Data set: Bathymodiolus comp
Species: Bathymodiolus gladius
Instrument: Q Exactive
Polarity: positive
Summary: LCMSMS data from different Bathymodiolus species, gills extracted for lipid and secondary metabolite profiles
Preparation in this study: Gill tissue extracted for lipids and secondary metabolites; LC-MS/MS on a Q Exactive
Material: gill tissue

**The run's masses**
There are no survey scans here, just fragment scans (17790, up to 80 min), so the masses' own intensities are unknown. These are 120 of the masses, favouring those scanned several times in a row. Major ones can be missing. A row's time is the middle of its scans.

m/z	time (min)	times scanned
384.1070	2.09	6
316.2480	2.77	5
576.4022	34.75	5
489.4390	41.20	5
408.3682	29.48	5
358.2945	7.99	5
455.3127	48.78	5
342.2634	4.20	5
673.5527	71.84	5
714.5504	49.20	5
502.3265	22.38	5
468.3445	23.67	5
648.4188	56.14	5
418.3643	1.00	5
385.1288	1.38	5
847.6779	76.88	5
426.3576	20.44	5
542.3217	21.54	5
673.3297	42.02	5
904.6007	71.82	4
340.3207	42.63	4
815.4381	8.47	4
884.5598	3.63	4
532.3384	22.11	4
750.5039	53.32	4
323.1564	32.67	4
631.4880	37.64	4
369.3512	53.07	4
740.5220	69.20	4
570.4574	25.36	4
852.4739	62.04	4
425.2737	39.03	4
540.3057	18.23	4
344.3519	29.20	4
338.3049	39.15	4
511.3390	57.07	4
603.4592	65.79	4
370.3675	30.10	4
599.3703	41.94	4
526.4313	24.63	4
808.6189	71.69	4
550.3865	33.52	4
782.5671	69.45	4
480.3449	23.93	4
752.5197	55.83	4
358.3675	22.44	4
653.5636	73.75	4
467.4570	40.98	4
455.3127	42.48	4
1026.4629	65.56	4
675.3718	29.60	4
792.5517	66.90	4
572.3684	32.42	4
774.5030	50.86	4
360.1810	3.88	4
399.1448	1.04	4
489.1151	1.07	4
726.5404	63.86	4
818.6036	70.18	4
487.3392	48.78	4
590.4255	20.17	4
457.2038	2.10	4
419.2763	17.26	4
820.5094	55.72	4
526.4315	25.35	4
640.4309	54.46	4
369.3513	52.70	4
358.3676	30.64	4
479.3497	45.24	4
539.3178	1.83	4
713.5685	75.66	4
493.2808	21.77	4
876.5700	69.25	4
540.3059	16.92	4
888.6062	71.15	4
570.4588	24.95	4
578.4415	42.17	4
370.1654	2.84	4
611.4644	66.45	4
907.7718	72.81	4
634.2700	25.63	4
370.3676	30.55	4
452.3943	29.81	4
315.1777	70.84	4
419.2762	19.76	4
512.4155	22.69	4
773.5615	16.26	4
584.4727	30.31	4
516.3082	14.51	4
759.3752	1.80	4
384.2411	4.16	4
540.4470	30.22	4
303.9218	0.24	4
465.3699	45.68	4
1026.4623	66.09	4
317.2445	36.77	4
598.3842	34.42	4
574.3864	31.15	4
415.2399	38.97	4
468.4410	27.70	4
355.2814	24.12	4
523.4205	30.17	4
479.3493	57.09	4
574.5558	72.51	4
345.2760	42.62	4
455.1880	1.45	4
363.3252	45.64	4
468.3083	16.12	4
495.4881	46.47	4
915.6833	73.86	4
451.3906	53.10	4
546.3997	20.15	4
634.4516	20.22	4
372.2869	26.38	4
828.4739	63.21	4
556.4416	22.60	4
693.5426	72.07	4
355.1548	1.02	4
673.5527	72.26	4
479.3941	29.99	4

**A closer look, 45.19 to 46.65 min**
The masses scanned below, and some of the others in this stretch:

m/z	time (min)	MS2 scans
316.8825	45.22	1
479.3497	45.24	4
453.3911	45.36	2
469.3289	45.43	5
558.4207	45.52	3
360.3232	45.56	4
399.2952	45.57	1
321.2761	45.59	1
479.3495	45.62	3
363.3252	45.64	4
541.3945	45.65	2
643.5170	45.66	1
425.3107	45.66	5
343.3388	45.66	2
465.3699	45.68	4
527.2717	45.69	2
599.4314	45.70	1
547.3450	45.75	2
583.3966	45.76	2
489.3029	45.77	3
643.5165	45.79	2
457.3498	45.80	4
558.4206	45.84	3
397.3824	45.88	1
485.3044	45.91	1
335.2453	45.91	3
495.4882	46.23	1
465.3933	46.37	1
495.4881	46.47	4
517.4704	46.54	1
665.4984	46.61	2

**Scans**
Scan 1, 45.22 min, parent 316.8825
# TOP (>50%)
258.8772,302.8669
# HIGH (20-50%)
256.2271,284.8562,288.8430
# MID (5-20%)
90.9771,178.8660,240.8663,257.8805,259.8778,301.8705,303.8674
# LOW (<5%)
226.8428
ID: Reads as inorganic or metal-containing ion.

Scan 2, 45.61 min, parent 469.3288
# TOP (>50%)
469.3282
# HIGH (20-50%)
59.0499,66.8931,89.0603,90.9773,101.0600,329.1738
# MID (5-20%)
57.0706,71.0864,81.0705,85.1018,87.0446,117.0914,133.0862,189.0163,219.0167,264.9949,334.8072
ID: Tentative composition C28H46NaO4+.
Chance of each structure for C28H46O4 [M+Na]+: 0.07 bis(2-propylheptyl) benzene-1,2-dicarboxylate, CCCCCC(CCC)COC(=O)c1ccccc1C(=O)OCC(CCC)CCCCC; 0.04 bis(3,7-dimethyloctyl) benzene-1,2-dicarboxylate, CC(C)CCCC(C)CCOC(=O)c1ccccc1C(=O)OCCC(C)CCCC(C)C; 0.89 none of these
Peak formulas, by exact mass: 57.0706 = C4H9+; 59.0499 = C3H7O+; 71.0864 = C5H11+; 81.0705 = C6H9+; 85.1018 = C6H13+; 87.0446 = C4H7O2+; 101.0600 = C5H9O2+; 117.0914 = C6H13O2+; 189.0163 = C8H6NaO4+; 329.1738 = C18H26NaO4+; 469.3282 = C28H46NaO4+ (precursor)

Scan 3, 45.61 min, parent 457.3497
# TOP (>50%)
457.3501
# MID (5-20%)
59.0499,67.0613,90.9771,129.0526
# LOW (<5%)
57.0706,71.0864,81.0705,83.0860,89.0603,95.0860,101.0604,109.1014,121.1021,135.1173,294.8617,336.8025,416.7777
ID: Small ions: 135.1173 C10H15+, 109.1014 C8H13+, 101.0604 C5H9O2+, 95.0860 C7H11+, 89.0603 C4H9O2+, 83.0860 C6H11+, 81.0705 C6H9+. Commonly read as 89.0603 (polyethylene glycol unit), though other structures fit. No formula scored well. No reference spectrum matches.

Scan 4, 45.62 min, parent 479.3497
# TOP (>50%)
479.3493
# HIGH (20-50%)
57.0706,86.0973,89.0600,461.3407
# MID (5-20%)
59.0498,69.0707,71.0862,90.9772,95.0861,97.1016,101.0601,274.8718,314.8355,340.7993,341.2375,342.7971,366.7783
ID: Neutral losses: H2O to 461.3407. Small ions: 101.0601 C5H9O2+, 97.1016 C7H13+, 95.0861 C7H11+, 89.0600 C4H9O2+, 71.0862 C5H11+, 59.0498 C3H7O+, 57.0706 C4H9+. Commonly read as 89.0600 (polyethylene glycol unit), though other structures fit. No formula scored well. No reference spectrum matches.

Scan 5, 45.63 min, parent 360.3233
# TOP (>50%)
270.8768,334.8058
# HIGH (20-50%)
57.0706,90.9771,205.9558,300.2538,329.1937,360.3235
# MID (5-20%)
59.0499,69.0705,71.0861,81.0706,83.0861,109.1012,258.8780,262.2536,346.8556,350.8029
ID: Composition C22H43NNaO+; not identified further. This ion alone may not settle the call.

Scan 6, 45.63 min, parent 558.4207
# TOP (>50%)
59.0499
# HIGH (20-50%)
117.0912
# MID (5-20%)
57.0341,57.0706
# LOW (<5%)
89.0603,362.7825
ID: Tentatively PPG (9), CC(O)COC(C)COC(C)COC(C)COC(C)COC(C)COC(C)COC(C)COC(C)CO (C27H56O10, [M+NH4]+). Likely class: Organooxygen compounds.
Chance of each structure for C27H56O10 [M+NH4]+: 0.57 PPG (9), CC(O)COC(C)COC(C)COC(C)COC(C)COC(C)COC(C)COC(C)COC(C)CO; 0.43 none of these
Peak formulas, by exact mass: 57.0341 = C3H5O+; 57.0706 = C4H9+; 59.0499 = C3H7O+; 89.0603 = C4H9O2+; 117.0912 = C6H13O2+

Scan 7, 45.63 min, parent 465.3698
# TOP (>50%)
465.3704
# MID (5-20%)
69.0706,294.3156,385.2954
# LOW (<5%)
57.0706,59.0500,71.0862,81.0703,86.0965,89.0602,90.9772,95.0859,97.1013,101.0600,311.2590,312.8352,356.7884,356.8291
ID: Small ions: 101.0600 C5H9O2+, 97.1013 C7H13+, 95.0859 C7H11+, 89.0602 C4H9O2+, 86.0965 C5H12N+, 81.0703 C6H9+, 71.0862 C5H11+, 69.0706 C5H9+. Commonly read as 89.0602 (polyethylene glycol unit), 86.0965 (leucine or isoleucine immonium), though other structures fit. No formula scored well. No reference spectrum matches.

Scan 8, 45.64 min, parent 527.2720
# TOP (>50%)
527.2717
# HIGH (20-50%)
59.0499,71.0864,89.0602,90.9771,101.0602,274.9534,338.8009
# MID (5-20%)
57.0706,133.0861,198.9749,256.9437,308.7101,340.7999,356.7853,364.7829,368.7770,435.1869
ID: Small ions: 133.0861 C6H13O3+, 101.0602 C5H9O2+, 89.0602 C4H9O2+. Commonly read as 133.0861 (polyethylene glycol unit), 89.0602 (polyethylene glycol unit), though other structures fit. No formula scored well. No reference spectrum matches.

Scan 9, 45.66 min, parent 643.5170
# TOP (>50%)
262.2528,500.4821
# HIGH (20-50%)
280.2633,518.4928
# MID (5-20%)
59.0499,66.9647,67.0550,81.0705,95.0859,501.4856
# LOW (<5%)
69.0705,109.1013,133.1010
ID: Tentatively CCCCCCCCCC=CCCC=CC(O)C(COP(=O)(O)CCN)NC(=O)CCCCCCCCCCCCCCC or a related isomer (C36H71N2O5P, [M+H]+). Likely class: Sphingolipids.
Chance of each structure for C36H71N2O5P [M+H]+: 0.38 CCCCCCCCCC=CCCC=CC(O)C(COP(=O)(O)CCN)NC(=O)CCCCCCCCCCCCCCC; 0.62 none of these
Peak formulas, by exact mass: 59.0499 = C3H7O+; 67.0550 = C5H7+; 69.0705 = C5H9+; 81.0705 = C6H9+; 95.0859 = C7H11+; 109.1013 = C8H13+; 133.1010 = C10H13+; 262.2528 = C18H32N+; 280.2633 = C18H34NO+; 500.4821 = C34H62NO+; 518.4928 = C34H64NO2+

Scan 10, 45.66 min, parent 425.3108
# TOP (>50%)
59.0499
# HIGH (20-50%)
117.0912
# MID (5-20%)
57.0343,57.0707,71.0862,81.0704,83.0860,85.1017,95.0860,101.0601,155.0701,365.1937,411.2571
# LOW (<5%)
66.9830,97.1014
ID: Likely PPG (7), CC(O)COC(C)COC(C)COC(C)COC(C)COC(C)COC(C)CO (C21H44O8, [M+H]+). Likely class: Organooxygen compounds.
Chance of each structure for C21H44O8 [M+H]+: 0.84 PPG (7), CC(O)COC(C)COC(C)COC(C)COC(C)COC(C)COC(C)CO; 0.16 none of these
Peak formulas, by exact mass: 57.0343 = C3H5O+; 57.0707 = C4H9+; 59.0499 = C3H7O+; 71.0862 = C5H11+; 81.0704 = C6H9+; 83.0860 = C6H11+; 85.1017 = C6H13+; 95.0860 = C7H11+; 97.1014 = C7H13+; 101.0601 = C5H9O2+; 117.0912 = C6H13O2+; 155.0701 = C8H11O3+

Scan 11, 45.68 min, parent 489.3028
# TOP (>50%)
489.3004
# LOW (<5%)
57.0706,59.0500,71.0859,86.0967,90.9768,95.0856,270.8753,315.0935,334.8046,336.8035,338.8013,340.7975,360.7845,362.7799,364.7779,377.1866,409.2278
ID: Small ions: 95.0856 C7H11+, 86.0967 C5H12N+, 71.0859 C5H11+, 57.0706 C4H9+. Commonly read as 86.0967 (leucine or isoleucine immonium), though other structures fit. No formula scored well. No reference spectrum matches.

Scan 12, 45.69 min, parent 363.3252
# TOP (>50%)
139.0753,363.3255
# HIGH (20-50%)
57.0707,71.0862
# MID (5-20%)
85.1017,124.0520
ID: Tentatively 4-hexadecyl-1,2-dimethoxybenzene, CCCCCCCCCCCCCCCCc1ccc(OC)c(OC)c1 or a related isomer (C24H42O2, [M+H]+).
Peak formulas, by exact mass: 57.0707 = C4H9+; 71.0862 = C5H11+; 85.1017 = C6H13+; 139.0753 = C8H11O2+; 363.3255 = C24H43O2+ (precursor)

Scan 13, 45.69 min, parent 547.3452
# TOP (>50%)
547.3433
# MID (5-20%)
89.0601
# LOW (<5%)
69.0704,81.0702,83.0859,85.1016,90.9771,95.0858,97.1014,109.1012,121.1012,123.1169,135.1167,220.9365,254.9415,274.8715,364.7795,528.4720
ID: Small ions: 135.1167 C10H15+, 123.1169 C9H15+, 121.1012 C9H13+, 109.1012 C8H13+, 97.1014 C7H13+, 95.0858 C7H11+, 89.0601 C4H9O2+, 85.1016 C6H13+, 83.0859 C6H11+, 81.0702 C6H9+, 69.0704 C5H9+. Commonly read as 89.0601 (polyethylene glycol unit), though other structures fit. No formula scored well. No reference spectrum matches.

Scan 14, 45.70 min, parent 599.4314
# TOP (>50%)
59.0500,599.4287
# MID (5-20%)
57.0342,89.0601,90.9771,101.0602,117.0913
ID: Small ions: 117.0913 C6H13O2+, 101.0602 C5H9O2+, 89.0601 C4H9O2+. No formula scored well. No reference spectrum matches.

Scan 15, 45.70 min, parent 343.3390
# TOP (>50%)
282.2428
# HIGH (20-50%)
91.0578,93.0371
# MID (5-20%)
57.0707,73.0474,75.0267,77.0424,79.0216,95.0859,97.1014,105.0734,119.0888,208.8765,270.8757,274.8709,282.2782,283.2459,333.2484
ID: Small ions: 97.1014 C7H13+, 95.0859 C7H11+. No formula scored well. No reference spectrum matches.

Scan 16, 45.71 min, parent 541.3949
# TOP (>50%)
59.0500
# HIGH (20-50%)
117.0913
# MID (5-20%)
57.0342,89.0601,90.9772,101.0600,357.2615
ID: Tentatively PPG (9), CC(O)COC(C)COC(C)COC(C)COC(C)COC(C)COC(C)COC(C)COC(C)CO (C27H56O10, [M+H]+). Likely class: Organooxygen compounds.
Chance of each structure for C27H56O10 [M+H]+: 0.62 PPG (9), CC(O)COC(C)COC(C)COC(C)COC(C)COC(C)COC(C)COC(C)COC(C)CO; 0.38 none of these
Peak formulas, by exact mass: 57.0342 = C3H5O+; 59.0500 = C3H7O+; 89.0601 = C4H9O2+; 101.0600 = C5H9O2+; 117.0913 = C6H13O2+

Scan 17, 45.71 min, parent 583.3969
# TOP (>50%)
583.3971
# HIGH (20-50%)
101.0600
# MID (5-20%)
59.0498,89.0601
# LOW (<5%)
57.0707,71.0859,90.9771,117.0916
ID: Likely formula C34H56O6 ([M+Na]+, ion C34H56NaO6+). This ion alone may not settle the call.
Peak formulas, by exact mass: 57.0707 = C4H9+; 59.0498 = C3H7O+; 71.0859 = C5H11+; 101.0600 = C5H9O2+; 117.0916 = C6H13O2+; 583.3971 = C34H56NaO6+ (precursor)

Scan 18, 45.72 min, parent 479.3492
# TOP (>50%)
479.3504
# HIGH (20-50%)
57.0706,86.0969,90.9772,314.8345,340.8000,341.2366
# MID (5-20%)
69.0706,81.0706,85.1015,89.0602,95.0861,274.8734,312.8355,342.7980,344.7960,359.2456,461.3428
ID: Small ions: 95.0861 C7H11+, 89.0602 C4H9O2+, 86.0969 C5H12N+, 85.1015 C6H13+, 81.0706 C6H9+, 69.0706 C5H9+. Commonly read as 89.0602 (polyethylene glycol unit), 86.0969 (leucine or isoleucine immonium), though other structures fit. No formula scored well. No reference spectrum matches.

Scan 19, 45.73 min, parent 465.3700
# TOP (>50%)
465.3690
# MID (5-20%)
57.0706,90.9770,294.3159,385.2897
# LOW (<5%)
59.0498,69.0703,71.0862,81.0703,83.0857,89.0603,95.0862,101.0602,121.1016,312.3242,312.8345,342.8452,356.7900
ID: Small ions: 121.1016 C9H13+, 101.0602 C5H9O2+, 95.0862 C7H11+, 89.0603 C4H9O2+, 83.0857 C6H11+, 81.0703 C6H9+, 71.0862 C5H11+, 69.0703 C5H9+, 59.0498 C3H7O+. Commonly read as 89.0603 (polyethylene glycol unit), though other structures fit. No formula scored well. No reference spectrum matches.

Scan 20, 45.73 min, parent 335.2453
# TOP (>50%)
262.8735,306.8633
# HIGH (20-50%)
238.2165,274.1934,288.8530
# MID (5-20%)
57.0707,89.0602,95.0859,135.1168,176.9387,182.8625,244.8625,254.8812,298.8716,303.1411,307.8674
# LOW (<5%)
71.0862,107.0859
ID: Small ions: 135.1168 C10H15+, 95.0859 C7H11+, 89.0602 C4H9O2+. No formula scored well. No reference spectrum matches.

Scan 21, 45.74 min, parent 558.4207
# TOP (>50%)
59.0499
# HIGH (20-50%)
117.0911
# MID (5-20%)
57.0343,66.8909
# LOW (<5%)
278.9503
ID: Tentatively PPG (9), CC(O)COC(C)COC(C)COC(C)COC(C)COC(C)COC(C)COC(C)COC(C)CO (C27H56O10, [M+NH4]+). Likely class: Organooxygen compounds.
Chance of each structure for C27H56O10 [M+NH4]+: 0.57 PPG (9), CC(O)COC(C)COC(C)COC(C)COC(C)COC(C)COC(C)COC(C)COC(C)CO; 0.43 none of these
Peak formulas, by exact mass: 57.0343 = C3H5O+; 59.0499 = C3H7O+; 117.0911 = C6H13O2+

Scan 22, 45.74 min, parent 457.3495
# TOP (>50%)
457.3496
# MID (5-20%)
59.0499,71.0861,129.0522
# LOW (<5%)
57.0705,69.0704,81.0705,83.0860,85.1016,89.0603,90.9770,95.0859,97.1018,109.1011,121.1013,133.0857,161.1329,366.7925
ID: Small ions: 161.1329 C12H17+, 121.1013 C9H13+, 109.1011 C8H13+, 97.1018 C7H13+, 95.0859 C7H11+, 89.0603 C4H9O2+, 85.1016 C6H13+, 83.0860 C6H11+, 81.0705 C6H9+, 71.0861 C5H11+, 69.0704 C5H9+, 57.0705 C4H9+. No formula scored well. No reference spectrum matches.

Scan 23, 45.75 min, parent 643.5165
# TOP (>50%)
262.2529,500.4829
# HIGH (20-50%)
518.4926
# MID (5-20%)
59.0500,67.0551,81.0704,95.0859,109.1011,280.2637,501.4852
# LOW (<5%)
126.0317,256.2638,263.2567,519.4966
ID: Tentatively CCCCCCCCCC=CCCC=CC(O)C(COP(=O)(O)CCN)NC(=O)CCCCCCCCCCCCCCC or a related isomer (C36H71N2O5P, [M+H]+). Likely class: Sphingolipids.
Chance of each structure for C36H71N2O5P [M+H]+: 0.38 CCCCCCCCCC=CCCC=CC(O)C(COP(=O)(O)CCN)NC(=O)CCCCCCCCCCCCCCC; 0.62 none of these
Peak formulas, by exact mass: 59.0500 = C3H7O+; 67.0551 = C5H7+; 81.0704 = C6H9+; 95.0859 = C7H11+; 109.1011 = C8H13+; 126.0317 = C2H9NO3P+; 256.2638 = C16H34NO+; 262.2529 = C18H32N+; 280.2637 = C18H34NO+; 500.4829 = C34H62NO+

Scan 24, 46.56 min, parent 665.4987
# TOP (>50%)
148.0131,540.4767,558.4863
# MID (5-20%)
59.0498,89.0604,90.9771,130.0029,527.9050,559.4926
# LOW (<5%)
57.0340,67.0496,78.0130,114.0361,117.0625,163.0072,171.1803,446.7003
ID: Likely formula C36H71N2O5P ([M+Na]+, ion C36H71N2NaO5P+). This ion alone may not settle the call.
Peak formulas, by exact mass: 57.0340 = C3H5O+; 59.0498 = C3H7O+; 148.0131 = C2H8NNaO3P+; 540.4767 = C34H63NNaO2+

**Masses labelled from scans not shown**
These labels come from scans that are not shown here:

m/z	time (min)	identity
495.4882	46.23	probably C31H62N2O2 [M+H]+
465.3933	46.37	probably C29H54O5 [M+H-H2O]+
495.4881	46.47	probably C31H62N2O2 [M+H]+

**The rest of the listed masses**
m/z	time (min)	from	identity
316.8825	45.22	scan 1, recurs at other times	probably an inorganic or metal-containing ion (perhaps background, or a peak's tail)
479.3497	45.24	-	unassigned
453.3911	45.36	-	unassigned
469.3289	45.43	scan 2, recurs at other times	tentatively C28H46NaO4+ (perhaps background, or a peak's tail)
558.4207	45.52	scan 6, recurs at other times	tentatively PPG (9), C27H56O10 [M+NH4]+, usually a lab contaminant (perhaps background, or a peak's tail)
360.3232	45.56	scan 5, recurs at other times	probably C22H43NNaO+ (perhaps background, or a peak's tail)
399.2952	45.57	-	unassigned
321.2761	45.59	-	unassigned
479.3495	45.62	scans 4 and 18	unassigned
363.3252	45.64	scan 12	tentatively 4-hexadecyl-1,2-dimethoxybenzene or an isomer, C24H42O2 [M+H]+
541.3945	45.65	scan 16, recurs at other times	tentatively PPG (9), C27H56O10 [M+H]+, usually a lab contaminant (perhaps background, or a peak's tail)
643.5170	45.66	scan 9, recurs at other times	tentatively CCCCCCCCCC=CCCC=CC(O)C(COP(=O)(O)CCN)NC(=O)CCCCCCCCCCCCCCC or an isomer, C36H71N2O5P [M+H]+ (perhaps background, or a peak's tail)
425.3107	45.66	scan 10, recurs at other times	likely PPG (7), C21H44O8 [M+H]+, usually a lab contaminant (perhaps background, or a peak's tail)
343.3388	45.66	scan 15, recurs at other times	unassigned (perhaps background, or a peak's tail)
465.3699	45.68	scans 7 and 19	unassigned
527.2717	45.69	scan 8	unassigned
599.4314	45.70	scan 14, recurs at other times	unassigned (perhaps background, or a peak's tail)
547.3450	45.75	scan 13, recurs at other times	unassigned (perhaps background, or a peak's tail)
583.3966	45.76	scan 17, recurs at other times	probably C34H56O6 [M+Na]+ (perhaps background, or a peak's tail)
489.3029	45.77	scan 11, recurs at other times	unassigned (perhaps background, or a peak's tail)
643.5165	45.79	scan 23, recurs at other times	tentatively CCCCCCCCCC=CCCC=CC(O)C(COP(=O)(O)CCN)NC(=O)CCCCCCCCCCCCCCC or an isomer, C36H71N2O5P [M+H]+ (perhaps background, or a peak's tail)
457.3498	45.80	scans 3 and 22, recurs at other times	unassigned (perhaps background, or a peak's tail)
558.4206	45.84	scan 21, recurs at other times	tentatively PPG (9), C27H56O10 [M+NH4]+, usually a lab contaminant (perhaps background, or a peak's tail)
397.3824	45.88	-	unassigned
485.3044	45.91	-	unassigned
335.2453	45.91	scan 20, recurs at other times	unassigned (perhaps background, or a peak's tail)
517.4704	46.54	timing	probably [M+Na]+ of the molecule that gives 495.4881 (C31H62N2O2)
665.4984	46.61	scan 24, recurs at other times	probably C36H71N2O5P [M+Na]+ (perhaps background, or a peak's tail)

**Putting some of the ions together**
- At 46.47 min, 2 masses probably come from one molecule, C31H62N2O2: 495.4881 [M+H]+ and 517.4704 [M+Na]+.